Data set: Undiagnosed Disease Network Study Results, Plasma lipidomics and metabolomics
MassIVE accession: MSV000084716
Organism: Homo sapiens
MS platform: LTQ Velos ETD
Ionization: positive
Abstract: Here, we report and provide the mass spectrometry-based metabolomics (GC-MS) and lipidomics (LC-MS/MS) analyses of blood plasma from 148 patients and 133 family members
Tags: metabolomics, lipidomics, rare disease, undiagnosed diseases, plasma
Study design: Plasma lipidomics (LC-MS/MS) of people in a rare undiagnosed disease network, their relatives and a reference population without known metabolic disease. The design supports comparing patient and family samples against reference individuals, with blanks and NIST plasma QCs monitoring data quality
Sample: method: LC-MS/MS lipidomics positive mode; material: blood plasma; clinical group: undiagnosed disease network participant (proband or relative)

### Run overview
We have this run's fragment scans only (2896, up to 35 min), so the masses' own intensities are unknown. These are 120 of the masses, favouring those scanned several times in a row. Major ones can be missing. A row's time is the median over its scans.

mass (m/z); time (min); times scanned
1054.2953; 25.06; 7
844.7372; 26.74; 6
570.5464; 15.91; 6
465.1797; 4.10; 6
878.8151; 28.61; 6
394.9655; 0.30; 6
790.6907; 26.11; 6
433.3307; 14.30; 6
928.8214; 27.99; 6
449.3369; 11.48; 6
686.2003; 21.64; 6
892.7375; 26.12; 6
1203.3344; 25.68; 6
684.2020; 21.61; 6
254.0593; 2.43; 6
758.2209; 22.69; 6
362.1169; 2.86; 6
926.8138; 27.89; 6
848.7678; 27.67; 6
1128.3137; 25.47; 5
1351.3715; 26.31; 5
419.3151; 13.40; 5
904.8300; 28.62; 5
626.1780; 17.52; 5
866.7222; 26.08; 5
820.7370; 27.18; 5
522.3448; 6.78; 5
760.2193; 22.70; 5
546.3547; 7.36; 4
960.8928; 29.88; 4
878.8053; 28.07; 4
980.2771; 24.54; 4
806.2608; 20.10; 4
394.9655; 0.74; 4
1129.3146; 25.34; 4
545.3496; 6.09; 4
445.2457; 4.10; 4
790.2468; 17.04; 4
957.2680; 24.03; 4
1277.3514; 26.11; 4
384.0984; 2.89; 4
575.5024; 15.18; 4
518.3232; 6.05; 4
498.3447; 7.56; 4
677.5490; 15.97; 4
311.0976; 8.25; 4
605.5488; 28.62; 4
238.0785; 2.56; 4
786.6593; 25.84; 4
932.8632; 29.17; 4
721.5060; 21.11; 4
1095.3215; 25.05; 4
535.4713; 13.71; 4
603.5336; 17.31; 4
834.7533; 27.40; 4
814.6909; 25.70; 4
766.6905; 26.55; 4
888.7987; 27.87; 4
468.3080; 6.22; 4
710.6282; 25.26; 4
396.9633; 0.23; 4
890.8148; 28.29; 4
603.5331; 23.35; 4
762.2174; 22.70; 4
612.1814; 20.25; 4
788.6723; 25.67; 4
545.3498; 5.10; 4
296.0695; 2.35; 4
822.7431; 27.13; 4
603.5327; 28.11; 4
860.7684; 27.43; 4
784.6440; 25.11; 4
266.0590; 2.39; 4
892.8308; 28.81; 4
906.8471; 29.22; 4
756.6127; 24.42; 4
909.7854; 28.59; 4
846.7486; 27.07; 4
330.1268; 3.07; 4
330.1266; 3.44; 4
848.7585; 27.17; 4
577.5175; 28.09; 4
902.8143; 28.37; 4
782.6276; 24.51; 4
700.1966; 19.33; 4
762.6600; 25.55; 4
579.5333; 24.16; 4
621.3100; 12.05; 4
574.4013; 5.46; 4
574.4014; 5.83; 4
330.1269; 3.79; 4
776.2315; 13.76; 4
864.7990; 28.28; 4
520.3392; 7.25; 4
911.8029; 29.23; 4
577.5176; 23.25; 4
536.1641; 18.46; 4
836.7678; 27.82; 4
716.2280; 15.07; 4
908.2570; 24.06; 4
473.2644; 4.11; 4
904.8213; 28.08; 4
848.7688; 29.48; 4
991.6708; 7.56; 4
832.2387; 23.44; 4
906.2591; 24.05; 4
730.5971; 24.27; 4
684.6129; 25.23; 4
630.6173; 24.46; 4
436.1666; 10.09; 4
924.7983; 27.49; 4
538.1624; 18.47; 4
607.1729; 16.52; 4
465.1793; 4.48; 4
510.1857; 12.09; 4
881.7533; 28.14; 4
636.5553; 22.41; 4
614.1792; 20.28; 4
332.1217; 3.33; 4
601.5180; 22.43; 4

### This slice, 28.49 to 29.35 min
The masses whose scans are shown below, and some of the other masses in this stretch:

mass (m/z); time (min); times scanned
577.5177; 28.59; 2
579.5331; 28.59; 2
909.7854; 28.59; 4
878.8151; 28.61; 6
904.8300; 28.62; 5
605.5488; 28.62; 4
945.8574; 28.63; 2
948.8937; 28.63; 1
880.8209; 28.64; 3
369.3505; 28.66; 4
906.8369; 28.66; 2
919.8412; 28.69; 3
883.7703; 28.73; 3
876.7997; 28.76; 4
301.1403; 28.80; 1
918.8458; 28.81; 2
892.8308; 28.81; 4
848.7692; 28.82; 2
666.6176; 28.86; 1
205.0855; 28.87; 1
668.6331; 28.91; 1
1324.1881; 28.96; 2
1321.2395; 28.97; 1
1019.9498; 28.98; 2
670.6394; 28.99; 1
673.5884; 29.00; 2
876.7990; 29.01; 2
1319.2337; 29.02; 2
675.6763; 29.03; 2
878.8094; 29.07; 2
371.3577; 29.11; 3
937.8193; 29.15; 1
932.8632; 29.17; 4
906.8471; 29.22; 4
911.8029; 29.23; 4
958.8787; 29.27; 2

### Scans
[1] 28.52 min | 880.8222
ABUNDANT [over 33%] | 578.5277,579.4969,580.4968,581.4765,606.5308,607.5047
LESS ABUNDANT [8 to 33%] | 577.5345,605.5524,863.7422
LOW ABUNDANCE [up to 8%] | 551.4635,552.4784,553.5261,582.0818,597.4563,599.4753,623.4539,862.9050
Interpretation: Best ion formula, uncertain: C55H108NO6+. The selected precursor is its M+2 isotope peak.

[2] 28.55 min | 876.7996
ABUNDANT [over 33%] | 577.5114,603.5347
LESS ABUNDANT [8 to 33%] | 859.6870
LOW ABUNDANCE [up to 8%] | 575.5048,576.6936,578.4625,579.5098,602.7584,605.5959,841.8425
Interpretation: Ion formula C55H106NO6+; adduct and structure open. A better scan would help confirm this.

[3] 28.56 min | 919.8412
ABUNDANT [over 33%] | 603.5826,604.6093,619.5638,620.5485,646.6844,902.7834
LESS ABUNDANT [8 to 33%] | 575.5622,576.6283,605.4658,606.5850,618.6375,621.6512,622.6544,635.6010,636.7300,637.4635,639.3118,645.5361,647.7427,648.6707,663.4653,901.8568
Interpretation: Best ion formula, uncertain: C57H111N2O6+. This ion alone may not settle the call.

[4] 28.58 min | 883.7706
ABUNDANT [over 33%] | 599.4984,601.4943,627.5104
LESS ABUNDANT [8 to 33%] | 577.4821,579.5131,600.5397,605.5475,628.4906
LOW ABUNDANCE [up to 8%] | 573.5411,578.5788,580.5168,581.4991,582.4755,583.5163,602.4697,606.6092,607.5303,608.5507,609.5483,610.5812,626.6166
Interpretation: Best ion formula, uncertain: C55H104NaO6+. A better scan would help confirm this.

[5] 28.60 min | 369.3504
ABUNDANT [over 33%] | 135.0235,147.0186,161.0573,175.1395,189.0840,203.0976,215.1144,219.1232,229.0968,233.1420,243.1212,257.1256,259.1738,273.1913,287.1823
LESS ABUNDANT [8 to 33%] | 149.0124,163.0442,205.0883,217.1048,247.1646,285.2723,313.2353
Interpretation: Ion formula C27H45+; adduct and structure open. A better scan would help confirm this. Much of the strong signal is not assigned to this ion.

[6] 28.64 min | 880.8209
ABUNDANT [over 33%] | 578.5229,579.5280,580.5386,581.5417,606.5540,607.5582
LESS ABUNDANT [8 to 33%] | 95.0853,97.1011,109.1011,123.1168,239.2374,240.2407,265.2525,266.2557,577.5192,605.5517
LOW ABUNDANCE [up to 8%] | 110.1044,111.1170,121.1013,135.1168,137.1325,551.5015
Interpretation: Ion formula C55H108NO6+; adduct and structure open. The selected precursor is its M+2 isotope peak.

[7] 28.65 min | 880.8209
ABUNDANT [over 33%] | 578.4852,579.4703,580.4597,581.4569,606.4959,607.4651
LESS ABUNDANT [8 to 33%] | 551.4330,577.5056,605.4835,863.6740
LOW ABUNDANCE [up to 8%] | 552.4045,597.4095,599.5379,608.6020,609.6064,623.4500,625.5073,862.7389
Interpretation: Best ion formula, uncertain: C55H108NO6+. The selected precursor is its M+2 isotope peak.

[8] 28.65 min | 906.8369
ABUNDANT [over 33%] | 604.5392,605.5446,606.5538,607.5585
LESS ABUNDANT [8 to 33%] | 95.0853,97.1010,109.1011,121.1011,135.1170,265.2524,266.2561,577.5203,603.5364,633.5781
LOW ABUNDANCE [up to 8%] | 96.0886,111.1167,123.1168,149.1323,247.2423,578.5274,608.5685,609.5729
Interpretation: Best ion formula, uncertain: C57H110NO6+. The selected precursor is its M+2 isotope peak.

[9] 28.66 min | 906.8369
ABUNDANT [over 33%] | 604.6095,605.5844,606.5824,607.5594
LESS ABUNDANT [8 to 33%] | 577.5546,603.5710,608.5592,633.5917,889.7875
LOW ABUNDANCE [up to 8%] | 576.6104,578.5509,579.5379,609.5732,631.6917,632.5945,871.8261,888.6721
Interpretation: Best ion formula, uncertain: C57H110NO6+. The selected precursor is its M+2 isotope peak. Confidence 0.56.

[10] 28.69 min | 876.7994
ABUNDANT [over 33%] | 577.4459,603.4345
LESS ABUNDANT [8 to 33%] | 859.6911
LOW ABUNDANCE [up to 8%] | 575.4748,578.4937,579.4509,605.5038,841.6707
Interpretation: Best ion formula, uncertain: C55H106NO6+. A better scan would help confirm this. Much of the strong signal is not assigned to this ion.

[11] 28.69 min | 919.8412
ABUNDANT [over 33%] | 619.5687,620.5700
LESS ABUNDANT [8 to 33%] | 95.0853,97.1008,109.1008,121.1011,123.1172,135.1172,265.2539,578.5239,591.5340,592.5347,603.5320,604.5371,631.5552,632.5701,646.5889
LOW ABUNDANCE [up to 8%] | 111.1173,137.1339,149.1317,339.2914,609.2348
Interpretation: Best ion formula, uncertain: C57H111N2O6+. This ion alone may not settle the call.

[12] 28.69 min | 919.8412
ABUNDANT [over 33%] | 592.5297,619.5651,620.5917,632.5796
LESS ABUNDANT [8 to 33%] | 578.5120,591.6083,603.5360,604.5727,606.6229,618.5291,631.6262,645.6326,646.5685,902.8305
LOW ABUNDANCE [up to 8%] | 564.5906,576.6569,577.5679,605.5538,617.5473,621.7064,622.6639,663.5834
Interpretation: Best ion formula, uncertain: C57H111N2O6+. This ion alone may not settle the call. Confidence 0.60.
Annotated peaks:
- 632.5796 C37H78NO6+
- 619.5651 C40H75O4+
- 617.5473 C35H73N2O6+
- 603.5360 C39H71O4+
- 592.5297 C37H70NO4+
- 591.6083 C40H79O2+
- 578.5120 C36H68NO4+
- 577.5679 C37H73N2O2+

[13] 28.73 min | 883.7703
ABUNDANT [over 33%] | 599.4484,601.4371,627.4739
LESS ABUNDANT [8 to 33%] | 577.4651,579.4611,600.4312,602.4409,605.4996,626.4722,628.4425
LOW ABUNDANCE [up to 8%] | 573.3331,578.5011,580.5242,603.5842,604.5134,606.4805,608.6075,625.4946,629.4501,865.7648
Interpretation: Ion formula C55H104NaO6+; adduct and structure open. A better scan would help confirm this. Much of the strong signal is not assigned to this ion.

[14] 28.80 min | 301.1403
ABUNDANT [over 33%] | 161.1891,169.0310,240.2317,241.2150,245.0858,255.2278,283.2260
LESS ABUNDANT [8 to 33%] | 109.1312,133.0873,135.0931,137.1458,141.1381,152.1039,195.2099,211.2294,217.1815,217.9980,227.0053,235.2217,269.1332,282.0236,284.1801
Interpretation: Best ion formula, uncertain: C16H22NaO4+. A better scan would help confirm this. Much of the strong signal is not assigned to this ion.

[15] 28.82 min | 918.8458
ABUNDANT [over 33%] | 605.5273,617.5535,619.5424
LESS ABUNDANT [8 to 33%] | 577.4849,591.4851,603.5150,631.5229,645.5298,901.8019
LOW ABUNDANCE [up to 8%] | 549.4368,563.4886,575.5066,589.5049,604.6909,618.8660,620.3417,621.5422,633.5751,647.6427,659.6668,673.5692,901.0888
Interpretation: Ion formula C58H112NO6+; adduct and structure open. Much of the strong signal is not assigned to this ion.

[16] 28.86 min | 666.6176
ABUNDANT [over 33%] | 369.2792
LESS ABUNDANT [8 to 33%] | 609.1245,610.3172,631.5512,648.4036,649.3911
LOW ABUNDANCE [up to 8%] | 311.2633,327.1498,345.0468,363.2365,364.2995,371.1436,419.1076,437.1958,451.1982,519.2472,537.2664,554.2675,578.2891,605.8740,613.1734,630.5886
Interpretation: Best ion formula, uncertain: C45H80NO2+. A better scan would help confirm this. Much of the strong signal is not assigned to this ion.

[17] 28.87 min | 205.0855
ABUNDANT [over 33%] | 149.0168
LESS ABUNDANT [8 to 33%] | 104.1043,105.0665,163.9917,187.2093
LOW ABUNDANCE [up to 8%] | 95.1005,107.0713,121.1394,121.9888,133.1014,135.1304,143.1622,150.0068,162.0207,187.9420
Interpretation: Ion formula C12H13O3+; adduct and structure open. A better scan would help confirm this. Much of the strong signal is not assigned to this ion.

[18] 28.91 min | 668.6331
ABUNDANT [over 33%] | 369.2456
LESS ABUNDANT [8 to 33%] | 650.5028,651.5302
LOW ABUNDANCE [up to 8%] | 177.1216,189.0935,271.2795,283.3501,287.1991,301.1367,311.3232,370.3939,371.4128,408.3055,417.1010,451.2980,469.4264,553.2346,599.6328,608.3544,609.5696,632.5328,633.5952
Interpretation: Ion formula C45H82NO2+; adduct and structure open. A better scan would help confirm this. Much of the strong signal is not assigned to this ion.

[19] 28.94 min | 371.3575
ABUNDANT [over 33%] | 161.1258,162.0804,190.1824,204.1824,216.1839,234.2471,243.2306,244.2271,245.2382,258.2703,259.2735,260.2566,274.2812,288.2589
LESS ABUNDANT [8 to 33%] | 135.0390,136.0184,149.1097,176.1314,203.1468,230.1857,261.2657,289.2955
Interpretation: Best ion formula, uncertain: C27H45+. The selected precursor is its M+2 isotope peak.

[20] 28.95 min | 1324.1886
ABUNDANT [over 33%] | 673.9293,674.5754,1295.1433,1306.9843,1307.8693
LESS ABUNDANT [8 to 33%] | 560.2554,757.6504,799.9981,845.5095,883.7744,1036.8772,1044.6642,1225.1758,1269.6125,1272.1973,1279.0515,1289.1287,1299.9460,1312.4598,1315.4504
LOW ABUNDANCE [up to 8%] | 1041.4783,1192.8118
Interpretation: Ion formula C90H156NaO4+; adduct and structure open. This ion alone may not settle the call. Much of the strong signal is not assigned to this ion.

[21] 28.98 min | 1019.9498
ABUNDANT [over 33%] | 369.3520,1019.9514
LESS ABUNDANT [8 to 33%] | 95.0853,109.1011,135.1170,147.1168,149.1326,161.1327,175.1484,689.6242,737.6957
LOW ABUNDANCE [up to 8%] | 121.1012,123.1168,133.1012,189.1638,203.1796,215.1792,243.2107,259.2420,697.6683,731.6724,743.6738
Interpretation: C72H123O2+; most likely C72H122O2 as [M+H]+. No structure assigned. A better scan would help confirm this. Confidence 0.71.
Structure candidates for C72H122O2 [M+H]+, most likely first:
- CC(C)CCCC(C)C1CCC2C3CC=C4CC(CCCCCCCCC=CCCCCCCCC(=O)OC5CCC6(C)C(=CCC7C6CCC6(C)C(C(C)CCCC(C)C)CCC76)C5)CCC4(C)C3CCC12C 0.25
- not listed 0.75
Annotated peaks:
- 1019.9514 C72H123O2+ precursor
- 737.6957 C54H89+
- 731.6724 C51H87O2+
- 689.6242 C48H81O2+
- 369.3520 C27H45+
- 259.2420 C19H31+
- 243.2107 C18H27+
- 215.1792 C16H23+
- 203.1796 C15H23+
- 189.1638 C14H21+
- 175.1484 C13H19+
- 161.1327 C12H17+
- 149.1326 C11H17+
- 147.1168 C11H15+
- 135.1170 C10H15+
- 133.1012 C10H13+
- 123.1168 C9H15+
- 121.1012 C9H13+
- 109.1011 C8H13+
- 95.0853 C7H11+

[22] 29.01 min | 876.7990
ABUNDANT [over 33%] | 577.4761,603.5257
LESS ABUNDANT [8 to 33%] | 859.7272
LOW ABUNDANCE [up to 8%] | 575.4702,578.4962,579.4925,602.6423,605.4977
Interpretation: Ion formula C55H106NO6+; adduct and structure open. A better scan would help confirm this. Much of the strong signal is not assigned to this ion.

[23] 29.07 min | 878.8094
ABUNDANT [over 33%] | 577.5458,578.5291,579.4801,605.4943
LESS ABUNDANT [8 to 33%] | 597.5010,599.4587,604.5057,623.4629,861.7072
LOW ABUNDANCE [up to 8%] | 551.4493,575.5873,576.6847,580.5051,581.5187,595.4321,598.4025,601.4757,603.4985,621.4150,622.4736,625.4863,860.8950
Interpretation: Best ion formula, uncertain: C55H106NO6+. The selected precursor is its M+2 isotope peak.

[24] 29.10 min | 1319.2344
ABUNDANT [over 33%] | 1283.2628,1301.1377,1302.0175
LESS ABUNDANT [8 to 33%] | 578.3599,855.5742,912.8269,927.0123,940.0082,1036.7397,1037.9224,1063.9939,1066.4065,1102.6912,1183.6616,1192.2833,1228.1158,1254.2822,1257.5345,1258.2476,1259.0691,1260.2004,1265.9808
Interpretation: Ion formula C90H160NO4+; adduct and structure open. This ion alone may not settle the call.

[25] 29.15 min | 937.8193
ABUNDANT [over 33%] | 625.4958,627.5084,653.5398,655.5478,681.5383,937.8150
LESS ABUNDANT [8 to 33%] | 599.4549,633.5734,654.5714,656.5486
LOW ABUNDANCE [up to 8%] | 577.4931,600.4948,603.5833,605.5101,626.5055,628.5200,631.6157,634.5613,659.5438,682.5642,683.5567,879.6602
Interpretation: Ion formula C59H110NaO6+; adduct and structure open. This ion alone may not settle the call. Much of the strong signal is not assigned to this ion.

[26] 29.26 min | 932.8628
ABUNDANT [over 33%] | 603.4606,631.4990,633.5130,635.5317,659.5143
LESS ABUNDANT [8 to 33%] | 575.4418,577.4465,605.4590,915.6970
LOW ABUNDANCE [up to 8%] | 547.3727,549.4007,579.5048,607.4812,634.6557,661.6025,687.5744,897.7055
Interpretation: Best ion formula, uncertain: C59H114NO6+. Much of the strong signal is not assigned to this ion.

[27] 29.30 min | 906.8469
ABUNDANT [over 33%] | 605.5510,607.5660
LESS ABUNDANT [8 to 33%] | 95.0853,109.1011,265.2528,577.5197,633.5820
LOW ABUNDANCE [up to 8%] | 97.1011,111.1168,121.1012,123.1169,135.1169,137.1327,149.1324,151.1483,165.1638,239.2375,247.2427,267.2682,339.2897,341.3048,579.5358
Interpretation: triacylglycerol; TG 54:1; C57H108O6; [M+NH4]+.
Annotated peaks:
- 633.5820 C41H77O4+
- 607.5660 C39H75O4+
- 605.5510 C39H73O4+
- 577.5197 C37H69O4+
- 341.3048 C21H41O3+
- 267.2682 C18H35O+
- 265.2528 C18H33O+
- 135.1169 C10H15+
- 123.1169 C9H15+
- 109.1011 C8H13+
- 97.1011 C7H13+
- 95.0853 C7H11+

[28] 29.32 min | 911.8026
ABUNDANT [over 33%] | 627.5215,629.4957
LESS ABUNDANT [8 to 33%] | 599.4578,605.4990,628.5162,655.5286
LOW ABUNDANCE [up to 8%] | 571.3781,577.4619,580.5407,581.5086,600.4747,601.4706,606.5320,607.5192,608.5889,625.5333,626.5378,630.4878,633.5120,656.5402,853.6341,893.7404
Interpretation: Elutes with scan 27, and together they fit one molecule, C57H108O6, as [M+NH4]+ there and [M+Na]+ here. The ion is then C57H108NaO6+.

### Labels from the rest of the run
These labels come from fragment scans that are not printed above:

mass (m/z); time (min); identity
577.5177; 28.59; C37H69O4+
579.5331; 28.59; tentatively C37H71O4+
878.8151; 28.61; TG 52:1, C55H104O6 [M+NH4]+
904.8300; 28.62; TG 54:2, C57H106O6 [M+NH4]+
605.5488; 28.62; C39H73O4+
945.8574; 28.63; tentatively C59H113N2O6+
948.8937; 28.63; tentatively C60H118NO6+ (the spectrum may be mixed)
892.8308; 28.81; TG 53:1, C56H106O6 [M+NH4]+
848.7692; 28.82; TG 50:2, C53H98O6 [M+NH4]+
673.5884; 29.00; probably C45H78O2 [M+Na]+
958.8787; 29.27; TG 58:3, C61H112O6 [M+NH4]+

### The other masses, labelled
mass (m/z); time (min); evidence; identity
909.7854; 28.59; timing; probably [M+Na]+ of the molecule that gives 904.8300 (TG 54:2)
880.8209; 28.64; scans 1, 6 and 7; perhaps an isotope peak of C55H108NO6+
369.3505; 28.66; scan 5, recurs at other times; probably C27H45+ (the spectrum may be mixed) (perhaps background, or a peak's tail)
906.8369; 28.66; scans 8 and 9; perhaps an isotope peak of C57H110NO6+
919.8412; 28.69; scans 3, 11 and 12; tentatively C57H111N2O6+
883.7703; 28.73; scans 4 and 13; tentatively C55H104NaO6+
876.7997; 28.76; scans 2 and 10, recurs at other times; probably C55H106NO6+ (perhaps background, or a peak's tail)
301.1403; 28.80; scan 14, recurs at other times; tentatively C16H22NaO4+ (the spectrum may be mixed) (perhaps background, or a peak's tail)
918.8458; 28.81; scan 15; probably C58H112NO6+ (the spectrum may be mixed)
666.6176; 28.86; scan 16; tentatively C45H80NO2+ (the spectrum may be mixed)
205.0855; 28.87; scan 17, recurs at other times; probably C12H13O3+ (the spectrum may be mixed) (perhaps background, or a peak's tail)
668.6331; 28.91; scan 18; probably C45H82NO2+ (the spectrum may be mixed)
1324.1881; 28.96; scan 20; probably C90H156NaO4+ (the spectrum may be mixed)
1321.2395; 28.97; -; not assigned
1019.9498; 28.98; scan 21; probably C72H122O2 [M+H]+
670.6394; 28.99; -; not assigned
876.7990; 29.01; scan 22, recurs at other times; probably C55H106NO6+ (the spectrum may be mixed) (perhaps background, or a peak's tail)
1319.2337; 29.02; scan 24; probably C90H160NO4+
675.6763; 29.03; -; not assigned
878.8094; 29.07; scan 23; perhaps an isotope peak of C55H106NO6+
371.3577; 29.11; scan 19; perhaps an isotope peak of C27H45+
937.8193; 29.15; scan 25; probably C59H110NaO6+ (the spectrum may be mixed)
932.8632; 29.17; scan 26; tentatively C59H114NO6+ (the spectrum may be mixed)
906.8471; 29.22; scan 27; TG 54:1, C57H108O6 [M+NH4]+
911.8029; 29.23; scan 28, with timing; probably [M+Na]+ of the molecule that gives 906.8471 (TG 54:1)

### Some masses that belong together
- At 28.62 min, 2 masses probably come from one molecule, TG 54:2 (C57H106O6): 904.8300 [M+NH4]+ and 909.7854 [M+Na]+.
- At 29.22 min, 2 masses probably come from one molecule, TG 54:1 (C57H108O6): 906.8471 [M+NH4]+ and 911.8029 [M+Na]+.